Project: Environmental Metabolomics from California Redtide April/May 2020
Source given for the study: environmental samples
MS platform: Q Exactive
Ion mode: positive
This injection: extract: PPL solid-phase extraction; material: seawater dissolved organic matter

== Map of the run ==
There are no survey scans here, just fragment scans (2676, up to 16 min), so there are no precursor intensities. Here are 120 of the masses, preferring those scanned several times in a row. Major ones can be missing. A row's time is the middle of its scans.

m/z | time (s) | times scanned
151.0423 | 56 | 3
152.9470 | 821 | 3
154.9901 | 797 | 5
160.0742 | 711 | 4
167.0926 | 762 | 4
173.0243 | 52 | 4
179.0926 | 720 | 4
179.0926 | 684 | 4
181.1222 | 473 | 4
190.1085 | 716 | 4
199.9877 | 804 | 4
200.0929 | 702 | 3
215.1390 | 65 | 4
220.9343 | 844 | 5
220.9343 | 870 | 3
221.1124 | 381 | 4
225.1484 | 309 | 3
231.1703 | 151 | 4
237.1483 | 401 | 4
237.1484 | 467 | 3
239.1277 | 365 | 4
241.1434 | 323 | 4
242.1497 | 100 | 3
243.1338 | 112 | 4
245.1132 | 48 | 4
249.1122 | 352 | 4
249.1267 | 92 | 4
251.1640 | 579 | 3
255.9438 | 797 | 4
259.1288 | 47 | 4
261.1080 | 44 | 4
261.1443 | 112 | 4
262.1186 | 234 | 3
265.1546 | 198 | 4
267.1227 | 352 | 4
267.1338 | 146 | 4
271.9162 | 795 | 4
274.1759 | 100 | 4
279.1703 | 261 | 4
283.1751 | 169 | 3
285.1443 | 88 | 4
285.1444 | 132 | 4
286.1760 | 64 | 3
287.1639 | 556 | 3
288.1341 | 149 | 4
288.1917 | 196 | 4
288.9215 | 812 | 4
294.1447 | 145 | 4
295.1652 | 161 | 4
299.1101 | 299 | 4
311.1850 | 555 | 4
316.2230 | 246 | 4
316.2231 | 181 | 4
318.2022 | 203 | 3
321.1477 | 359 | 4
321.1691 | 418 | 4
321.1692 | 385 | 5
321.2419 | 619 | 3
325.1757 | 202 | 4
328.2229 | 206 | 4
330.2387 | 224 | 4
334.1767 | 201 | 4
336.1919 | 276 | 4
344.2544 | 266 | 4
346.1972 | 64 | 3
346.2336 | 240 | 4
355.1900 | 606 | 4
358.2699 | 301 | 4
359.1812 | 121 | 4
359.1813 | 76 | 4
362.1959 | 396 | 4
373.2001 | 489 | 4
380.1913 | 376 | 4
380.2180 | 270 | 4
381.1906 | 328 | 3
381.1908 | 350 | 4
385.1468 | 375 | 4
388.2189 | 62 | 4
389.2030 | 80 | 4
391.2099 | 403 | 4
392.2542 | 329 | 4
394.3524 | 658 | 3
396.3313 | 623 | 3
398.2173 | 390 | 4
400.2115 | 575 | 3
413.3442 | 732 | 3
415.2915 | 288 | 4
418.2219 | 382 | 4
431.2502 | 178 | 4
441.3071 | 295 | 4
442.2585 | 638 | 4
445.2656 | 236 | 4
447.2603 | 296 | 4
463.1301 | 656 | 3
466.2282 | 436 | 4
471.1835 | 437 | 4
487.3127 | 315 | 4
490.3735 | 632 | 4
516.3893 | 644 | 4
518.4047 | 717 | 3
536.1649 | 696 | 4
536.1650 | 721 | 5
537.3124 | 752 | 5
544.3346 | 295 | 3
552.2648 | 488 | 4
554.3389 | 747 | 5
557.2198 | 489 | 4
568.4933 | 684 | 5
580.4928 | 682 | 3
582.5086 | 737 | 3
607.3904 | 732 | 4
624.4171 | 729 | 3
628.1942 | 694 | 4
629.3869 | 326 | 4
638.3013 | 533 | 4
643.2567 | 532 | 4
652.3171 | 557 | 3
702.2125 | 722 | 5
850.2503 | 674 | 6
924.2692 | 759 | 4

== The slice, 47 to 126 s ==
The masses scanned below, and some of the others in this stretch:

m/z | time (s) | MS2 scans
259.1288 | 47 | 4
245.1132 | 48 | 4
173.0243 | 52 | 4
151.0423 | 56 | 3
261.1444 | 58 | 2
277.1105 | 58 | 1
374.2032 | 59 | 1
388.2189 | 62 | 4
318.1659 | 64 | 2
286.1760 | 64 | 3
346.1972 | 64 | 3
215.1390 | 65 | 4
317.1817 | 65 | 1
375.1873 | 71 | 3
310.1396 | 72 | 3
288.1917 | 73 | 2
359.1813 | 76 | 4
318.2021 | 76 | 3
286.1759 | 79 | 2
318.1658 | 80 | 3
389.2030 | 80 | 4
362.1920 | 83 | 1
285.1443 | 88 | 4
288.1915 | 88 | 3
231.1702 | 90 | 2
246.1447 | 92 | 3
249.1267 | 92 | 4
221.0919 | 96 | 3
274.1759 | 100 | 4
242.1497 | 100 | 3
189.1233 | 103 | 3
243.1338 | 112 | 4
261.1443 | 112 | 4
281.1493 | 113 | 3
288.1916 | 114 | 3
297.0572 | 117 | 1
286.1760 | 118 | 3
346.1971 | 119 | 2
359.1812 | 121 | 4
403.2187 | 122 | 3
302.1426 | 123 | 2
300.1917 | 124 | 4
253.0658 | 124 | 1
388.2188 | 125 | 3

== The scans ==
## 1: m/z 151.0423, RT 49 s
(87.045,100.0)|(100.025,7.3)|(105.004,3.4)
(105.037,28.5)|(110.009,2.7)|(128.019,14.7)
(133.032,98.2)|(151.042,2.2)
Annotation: Fragment formulas: 133.032 C5H9O2S+, 87.045 C4H7O2+. C5H11O3S+; most likely C5H10O3S as [M+H]+. No structure assigned.

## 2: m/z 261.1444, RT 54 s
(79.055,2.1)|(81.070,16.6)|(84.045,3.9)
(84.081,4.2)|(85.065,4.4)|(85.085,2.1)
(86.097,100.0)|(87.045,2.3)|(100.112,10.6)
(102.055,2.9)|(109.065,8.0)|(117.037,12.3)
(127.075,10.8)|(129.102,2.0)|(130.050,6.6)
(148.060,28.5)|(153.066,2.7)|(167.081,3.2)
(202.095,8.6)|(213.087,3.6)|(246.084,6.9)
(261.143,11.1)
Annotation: Marker ions: 86.097 leucine/isoleucine immonium. Level 3: C11H20N2O5 | [M+H]+ | Leu-Glu or isomer | CC(C)CC(N)C(=O)NC(CCC(=O)O)C(=O)O Could also be Isoleucylglutamate (CCC(C)C(N)C(=O)NC(CCC(=O)O)C(=O)O). Belongs to Organic acids and derivatives > Carboxylic acids and derivatives.

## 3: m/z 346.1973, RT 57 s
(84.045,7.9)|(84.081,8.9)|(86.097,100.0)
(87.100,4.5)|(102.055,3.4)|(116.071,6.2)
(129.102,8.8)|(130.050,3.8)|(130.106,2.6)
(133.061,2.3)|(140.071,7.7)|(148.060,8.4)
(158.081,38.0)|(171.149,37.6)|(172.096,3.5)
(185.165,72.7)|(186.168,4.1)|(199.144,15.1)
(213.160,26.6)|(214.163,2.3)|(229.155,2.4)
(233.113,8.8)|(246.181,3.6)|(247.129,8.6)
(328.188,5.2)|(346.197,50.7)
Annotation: Peaks explained: 213.160 C11H21N2O2+, 199.144 C10H19N2O2+, 185.165 C10H21N2O+, 171.149 C9H19N2O+, 158.081 C7H12NO3+, 86.097 C5H12N+. C15H28N3O6+; most likely C15H27N3O6 as [M+H]+. No structure assigned. Likely class: Polypeptides.

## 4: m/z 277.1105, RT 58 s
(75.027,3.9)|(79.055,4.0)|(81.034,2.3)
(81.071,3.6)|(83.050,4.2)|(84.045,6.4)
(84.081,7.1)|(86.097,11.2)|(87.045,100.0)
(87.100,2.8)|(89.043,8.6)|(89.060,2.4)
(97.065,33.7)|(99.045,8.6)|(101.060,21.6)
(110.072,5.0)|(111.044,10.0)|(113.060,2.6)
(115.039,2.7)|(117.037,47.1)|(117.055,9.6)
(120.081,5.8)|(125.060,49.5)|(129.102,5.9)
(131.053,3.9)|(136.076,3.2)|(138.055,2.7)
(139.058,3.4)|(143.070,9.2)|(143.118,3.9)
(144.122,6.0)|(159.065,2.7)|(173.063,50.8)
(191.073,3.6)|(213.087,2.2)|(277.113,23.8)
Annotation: Fragments with one fitting formula: 125.060 C7H9O2+, 101.060 C5H9O2+, 97.065 C6H9O+, 87.045 C4H7O2+, 86.097 C5H12N+.

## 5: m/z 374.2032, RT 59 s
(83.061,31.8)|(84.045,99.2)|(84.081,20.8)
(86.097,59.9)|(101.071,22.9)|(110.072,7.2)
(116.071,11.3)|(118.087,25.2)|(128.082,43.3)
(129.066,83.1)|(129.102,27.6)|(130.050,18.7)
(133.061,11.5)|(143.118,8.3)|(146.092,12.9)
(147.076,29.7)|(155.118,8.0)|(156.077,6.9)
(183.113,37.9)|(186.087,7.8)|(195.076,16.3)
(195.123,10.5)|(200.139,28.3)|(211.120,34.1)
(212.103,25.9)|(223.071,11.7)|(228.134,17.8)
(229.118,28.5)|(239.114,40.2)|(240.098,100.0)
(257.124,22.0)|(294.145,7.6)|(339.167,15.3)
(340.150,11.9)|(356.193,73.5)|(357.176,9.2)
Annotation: C15H28N5O6+; most likely C15H27N5O6 as [M+H]+. No structure assigned. Likely class: Polypeptides.
Candidates for C15H27N5O6 [M+H]+, with the chance of each:
0.45 Gln-Gln-Val, CC(C)C(NC(=O)C(CCC(N)=O)NC(=O)C(N)CCC(N)=O)C(=O)O
0.55 something else

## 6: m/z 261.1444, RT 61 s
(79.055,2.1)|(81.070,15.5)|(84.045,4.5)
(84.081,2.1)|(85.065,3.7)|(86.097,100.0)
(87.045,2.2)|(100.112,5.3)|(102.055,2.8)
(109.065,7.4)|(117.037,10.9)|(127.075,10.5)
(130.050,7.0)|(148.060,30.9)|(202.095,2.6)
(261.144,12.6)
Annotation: Fragment formulas: 148.060 C5H10NO4+, 127.075 C7H11O2+, 86.097 C5H12N+, 81.070 C6H9+. Likely Leu-Glu, CC(C)CC(N)C(=O)NC(CCC(=O)O)C(=O)O or a close isomer (C11H20N2O5, [M+H]+). Likely class: Carboxylic acids and derivatives.

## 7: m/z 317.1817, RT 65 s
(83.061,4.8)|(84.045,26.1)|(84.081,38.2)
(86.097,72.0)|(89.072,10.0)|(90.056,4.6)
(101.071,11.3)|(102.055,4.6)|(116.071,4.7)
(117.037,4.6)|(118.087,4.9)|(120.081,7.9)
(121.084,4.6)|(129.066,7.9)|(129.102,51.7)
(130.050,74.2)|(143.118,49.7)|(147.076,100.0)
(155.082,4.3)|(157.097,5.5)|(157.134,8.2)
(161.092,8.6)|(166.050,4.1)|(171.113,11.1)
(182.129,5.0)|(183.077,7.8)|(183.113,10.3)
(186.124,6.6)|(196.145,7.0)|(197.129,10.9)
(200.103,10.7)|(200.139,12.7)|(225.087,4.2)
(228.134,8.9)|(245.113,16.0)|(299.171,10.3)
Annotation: Assigned ions: 147.076 C5H11N2O3+, 143.118 C7H15N2O+, 130.050 C5H8NO3+, 129.102 C6H13N2O+, 86.097 C5H12N+, 84.081 C5H10N+. C13H25N4O5+; most likely C13H24N4O5 as [M+H]+. No structure assigned.
Candidates for C13H24N4O5 [M+H]+, with the chance of each:
0.16 Gly-Leu-Gln, CC(C)CC(NC(=O)CN)C(=O)NC(CCC(N)=O)C(=O)O
0.12 Gly-Ile-Gln, CCC(C)C(NC(=O)CN)C(=O)NC(CCC(N)=O)C(=O)O
0.72 something else

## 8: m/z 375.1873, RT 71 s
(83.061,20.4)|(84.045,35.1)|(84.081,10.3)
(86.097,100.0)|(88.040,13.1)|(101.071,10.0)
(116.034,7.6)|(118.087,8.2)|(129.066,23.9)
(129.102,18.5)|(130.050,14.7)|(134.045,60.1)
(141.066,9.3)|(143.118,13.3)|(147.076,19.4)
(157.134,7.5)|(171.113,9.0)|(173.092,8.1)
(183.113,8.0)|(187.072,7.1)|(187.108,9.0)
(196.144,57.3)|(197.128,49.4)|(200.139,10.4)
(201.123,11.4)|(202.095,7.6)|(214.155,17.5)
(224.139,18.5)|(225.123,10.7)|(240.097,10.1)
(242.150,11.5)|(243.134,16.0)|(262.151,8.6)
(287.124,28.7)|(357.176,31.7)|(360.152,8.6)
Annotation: Assigned product ions: 287.124 C12H19N2O6+, 197.128 C10H17N2O2+, 196.144 C10H18N3O+, 134.045 C4H8NO4+, 86.097 C5H12N+, 84.045 C4H6NO+. C15H27N4O7+; most likely C15H26N4O7 as [M+H]+. No structure assigned.
Candidates for C15H26N4O7 [M+H]+, with the chance of each:
0.16 Gln-Leu-Asp, CC(C)CC(NC(=O)C(N)CCC(N)=O)C(=O)NC(CC(=O)O)C(=O)O
0.84 something else

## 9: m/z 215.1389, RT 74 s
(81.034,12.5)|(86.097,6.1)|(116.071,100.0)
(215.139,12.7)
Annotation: Assigned ions: 116.071 C5H10NO2+, 86.097 C5H12N+, 81.034 C5H5O+. Ion formula C10H19N2O3+; adduct and structure open. Likely class: Carboxylic acids and derivatives. May be an in-source fragment.

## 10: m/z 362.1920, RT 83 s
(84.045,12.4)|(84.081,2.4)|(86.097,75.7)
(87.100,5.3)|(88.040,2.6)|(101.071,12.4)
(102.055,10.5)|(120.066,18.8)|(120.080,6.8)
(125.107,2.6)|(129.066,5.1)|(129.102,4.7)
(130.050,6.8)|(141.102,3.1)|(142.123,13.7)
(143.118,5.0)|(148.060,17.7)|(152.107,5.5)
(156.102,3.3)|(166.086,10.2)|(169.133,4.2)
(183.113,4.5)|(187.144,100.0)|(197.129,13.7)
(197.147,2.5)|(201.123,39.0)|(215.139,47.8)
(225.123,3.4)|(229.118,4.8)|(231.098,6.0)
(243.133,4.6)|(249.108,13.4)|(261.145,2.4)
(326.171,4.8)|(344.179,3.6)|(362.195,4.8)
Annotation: Peaks explained: 215.139 C10H19N2O3+, 187.144 C9H19N2O2+, 86.097 C5H12N+. C15H28N3O7+; most likely C15H27N3O7 as [M+H]+. No structure assigned. Likely class: Polypeptides.
Candidates for C15H27N3O7 [M+H]+, with the chance of each:
0.12 Leu-Thr-Glu, CC(C)CC(N)C(=O)NC(C(=O)NC(CCC(=O)O)C(=O)O)C(C)O
0.09 Ile-Thr-Glu, CCC(C)C(N)C(=O)NC(C(=O)NC(CCC(=O)O)C(=O)O)C(C)O
0.79 something else

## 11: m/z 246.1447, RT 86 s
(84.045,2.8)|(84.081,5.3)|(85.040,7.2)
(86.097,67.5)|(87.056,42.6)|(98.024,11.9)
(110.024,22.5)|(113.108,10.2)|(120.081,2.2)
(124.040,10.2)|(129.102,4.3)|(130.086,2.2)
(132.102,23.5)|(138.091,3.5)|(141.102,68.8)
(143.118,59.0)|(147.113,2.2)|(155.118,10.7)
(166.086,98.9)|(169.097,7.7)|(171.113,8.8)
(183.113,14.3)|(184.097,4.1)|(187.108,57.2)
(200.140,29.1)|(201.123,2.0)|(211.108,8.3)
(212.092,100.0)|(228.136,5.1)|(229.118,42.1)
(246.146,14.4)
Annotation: Mass differences fit NH3 to 229.118, CH2O2 to 200.140. Fragment formulas: 166.086 C9H12NO2+, 141.102 C7H13N2O+, 86.097 C5H12N+. C10H20N3O4+; most likely C10H19N3O4 as [M+H]+. No structure assigned. Likely class: Carboxylic acids and derivatives.
Candidates for C10H19N3O4 [M+H]+, with the chance of each:
0.18 Asparaginyl-Isoleucine, CCC(C)C(NC(=O)C(N)CC(N)=O)C(=O)O
0.04 Asn-Leu, CC(C)CC(NC(=O)C(N)CC(N)=O)C(=O)O
0.78 something else

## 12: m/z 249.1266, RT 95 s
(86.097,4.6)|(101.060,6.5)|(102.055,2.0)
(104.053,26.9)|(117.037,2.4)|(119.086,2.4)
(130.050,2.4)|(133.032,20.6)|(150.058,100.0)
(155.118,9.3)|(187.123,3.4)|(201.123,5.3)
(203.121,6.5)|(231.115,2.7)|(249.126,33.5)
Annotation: Fragments: 155.118 C8H15N2O+, 150.058 C5H12NO2S+, 133.032 C5H9O2S+, 104.053 C4H10NS+. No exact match. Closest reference: Met-C4:0, CCCC(=O)NC(CCSC)C(=O)O ([M+H]+ 220.1002), shifted by +29.0265 (+CH3N). That gives C10H20N2O3S ([M+H]+). The link is tentative.

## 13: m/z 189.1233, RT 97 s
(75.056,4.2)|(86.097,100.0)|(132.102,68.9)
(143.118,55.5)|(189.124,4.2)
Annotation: Assigned product ions: 143.118 C7H15N2O+, 132.102 C6H14NO2+, 86.097 C5H12N+, 75.056 C2H7N2O+. C8H17N2O3+; most likely C8H16N2O3 as [M+H]+. No structure assigned. Likely class: Carboxylic acids and derivatives.
Candidates for C8H16N2O3 [M+H]+, with the chance of each:
0.16 Gly-Ile, CCC(C)C(NC(=O)CN)C(=O)O
0.12 Gly-Leu, CC(C)CC(NC(=O)CN)C(=O)O
0.72 something else

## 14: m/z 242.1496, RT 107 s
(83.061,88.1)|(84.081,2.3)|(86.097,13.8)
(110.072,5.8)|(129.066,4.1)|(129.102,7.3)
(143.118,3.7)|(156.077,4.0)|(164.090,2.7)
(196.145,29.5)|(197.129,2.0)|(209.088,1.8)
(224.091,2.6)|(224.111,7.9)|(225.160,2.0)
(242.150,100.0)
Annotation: Ion formula C11H20N3O3+; adduct and structure open. Likely class: Carboxylic acids and derivatives.

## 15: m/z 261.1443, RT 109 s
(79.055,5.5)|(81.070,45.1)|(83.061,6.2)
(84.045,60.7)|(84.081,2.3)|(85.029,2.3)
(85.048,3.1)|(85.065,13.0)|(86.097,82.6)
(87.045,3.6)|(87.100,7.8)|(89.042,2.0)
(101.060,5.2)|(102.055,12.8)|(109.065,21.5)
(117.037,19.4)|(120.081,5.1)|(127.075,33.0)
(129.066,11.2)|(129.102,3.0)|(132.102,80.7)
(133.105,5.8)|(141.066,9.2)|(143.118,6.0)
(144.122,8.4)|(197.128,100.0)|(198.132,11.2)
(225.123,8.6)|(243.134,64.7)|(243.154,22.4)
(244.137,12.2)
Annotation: Fragments: 243.134 C11H19N2O4+, 197.128 C10H17N2O2+, 132.102 C6H14NO2+, 86.097 C5H12N+. C11H21N2O5+; most likely C11H20N2O5 as [M+H]+. No structure assigned. Likely class: Carboxylic acids and derivatives.
Candidates for C11H20N2O5 [M+H]+, with the chance of each:
0.43 glutamylisoleucine, CCC(C)C(NC(=O)C(N)CCC(=O)O)C(=O)O
0.03 Glu-Leu, CC(C)CC(NC(=O)C(N)CCC(=O)O)C(=O)O
0.03 gamma-Glu-Ile, CCC(C)C(NC(=O)CCC(N)C(=O)O)C(=O)O
0.51 something else

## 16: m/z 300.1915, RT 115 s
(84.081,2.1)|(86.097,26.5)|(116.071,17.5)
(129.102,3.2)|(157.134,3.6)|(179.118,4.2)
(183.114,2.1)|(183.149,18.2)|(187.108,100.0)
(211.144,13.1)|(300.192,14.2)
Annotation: Fragments: 187.108 C8H15N2O3+, 183.149 C10H19N2O+, 116.071 C5H10NO2+, 86.097 C5H12N+. C14H26N3O4+; most likely C14H25N3O4 as [M+H]+. No structure assigned.

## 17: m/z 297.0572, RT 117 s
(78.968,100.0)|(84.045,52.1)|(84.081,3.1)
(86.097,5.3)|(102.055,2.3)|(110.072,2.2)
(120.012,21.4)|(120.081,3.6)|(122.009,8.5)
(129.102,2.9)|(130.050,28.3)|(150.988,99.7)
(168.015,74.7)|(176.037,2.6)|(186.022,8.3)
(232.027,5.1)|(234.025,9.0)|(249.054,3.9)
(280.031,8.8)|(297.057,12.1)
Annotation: Fragment formulas: 168.015 C4H10NO2S2+, 150.988 C4H7O2S2+, 84.045 C4H6NO+, 78.968 CH3S2+. C9H17N2O5S2+; most likely C9H16N2O5S2 as [M+H]+. No structure assigned. Likely class: Carboxylic acids and derivatives.
Candidates for C9H16N2O5S2 [M+H]+, with the chance of each:
0.22 CSSCC(NC(=O)CCC(N)C(=O)O)C(=O)O (in silico)
0.78 something else

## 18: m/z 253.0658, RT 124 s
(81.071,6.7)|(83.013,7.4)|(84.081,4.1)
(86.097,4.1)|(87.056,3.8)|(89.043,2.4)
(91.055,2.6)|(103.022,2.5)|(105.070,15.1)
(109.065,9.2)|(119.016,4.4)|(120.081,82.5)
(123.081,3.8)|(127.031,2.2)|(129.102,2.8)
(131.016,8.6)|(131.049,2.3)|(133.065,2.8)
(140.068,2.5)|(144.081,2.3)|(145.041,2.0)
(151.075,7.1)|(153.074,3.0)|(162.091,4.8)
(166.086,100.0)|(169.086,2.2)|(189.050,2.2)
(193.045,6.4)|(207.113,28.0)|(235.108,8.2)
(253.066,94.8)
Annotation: Fragments with one fitting formula: 120.081 C8H10N+, 109.065 C7H9O+, 105.070 C8H9+, 83.013 C4H3O2+, 81.071 C6H9+.

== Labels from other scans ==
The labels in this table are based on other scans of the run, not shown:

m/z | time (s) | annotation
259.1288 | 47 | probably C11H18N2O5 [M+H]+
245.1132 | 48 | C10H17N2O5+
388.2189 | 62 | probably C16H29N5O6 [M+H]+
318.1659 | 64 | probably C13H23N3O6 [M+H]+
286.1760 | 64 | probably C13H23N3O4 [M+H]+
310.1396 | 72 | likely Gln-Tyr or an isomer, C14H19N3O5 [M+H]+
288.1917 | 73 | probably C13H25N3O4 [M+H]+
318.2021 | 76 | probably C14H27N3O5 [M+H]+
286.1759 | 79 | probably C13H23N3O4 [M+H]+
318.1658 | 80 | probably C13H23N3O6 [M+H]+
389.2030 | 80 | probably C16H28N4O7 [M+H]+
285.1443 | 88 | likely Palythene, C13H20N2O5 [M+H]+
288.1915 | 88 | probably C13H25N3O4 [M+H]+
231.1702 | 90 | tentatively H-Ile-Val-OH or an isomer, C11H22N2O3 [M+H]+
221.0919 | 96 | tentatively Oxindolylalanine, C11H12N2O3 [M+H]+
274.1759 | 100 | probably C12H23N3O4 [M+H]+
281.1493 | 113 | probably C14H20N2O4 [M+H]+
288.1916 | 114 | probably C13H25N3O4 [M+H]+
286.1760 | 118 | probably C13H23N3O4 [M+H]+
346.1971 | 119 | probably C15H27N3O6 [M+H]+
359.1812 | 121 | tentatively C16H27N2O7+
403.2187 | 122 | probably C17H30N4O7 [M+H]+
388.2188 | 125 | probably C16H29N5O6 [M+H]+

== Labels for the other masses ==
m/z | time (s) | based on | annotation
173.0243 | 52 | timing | probably [M+Na]+ of the molecule that gives 151.0423 (C5H10O3S)
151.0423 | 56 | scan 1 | probably C5H10O3S [M+H]+
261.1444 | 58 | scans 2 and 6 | likely Leu-Glu or an isomer, C11H20N2O5 [M+H]+
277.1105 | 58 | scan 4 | unknown
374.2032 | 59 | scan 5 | probably C15H27N5O6 [M+H]+
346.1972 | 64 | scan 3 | probably C15H27N3O6 [M+H]+
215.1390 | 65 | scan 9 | C10H19N2O3+
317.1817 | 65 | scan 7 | probably C13H24N4O5 [M+H]+
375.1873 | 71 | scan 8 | probably C15H26N4O7 [M+H]+
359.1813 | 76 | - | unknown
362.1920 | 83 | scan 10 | probably C15H27N3O7 [M+H]+
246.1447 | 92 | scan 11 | probably C10H19N3O4 [M+H]+
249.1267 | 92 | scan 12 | probably C10H20N2O3S [M+H]+
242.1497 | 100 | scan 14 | C11H20N3O3+
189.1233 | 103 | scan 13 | probably C8H16N2O3 [M+H]+
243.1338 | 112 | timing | probably [M+H-H2O]+ of the molecule that gives 261.1443 (C11H20N2O5)
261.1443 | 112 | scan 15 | probably C11H20N2O5 [M+H]+
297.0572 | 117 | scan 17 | probably C9H16N2O5S2 [M+H]+
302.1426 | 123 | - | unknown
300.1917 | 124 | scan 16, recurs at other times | probably C14H25N3O4 [M+H]+ (perhaps background, or a peak's tail)
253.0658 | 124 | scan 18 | unknown

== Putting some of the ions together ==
- At 56 s, 2 masses probably come from one molecule, C5H10O3S: 151.0423 [M+H]+ and 173.0243 [M+Na]+.
- At 112 s, 2 masses probably come from one molecule, C11H20N2O5: 261.1443 [M+H]+ and 243.1338 [M+H-H2O]+.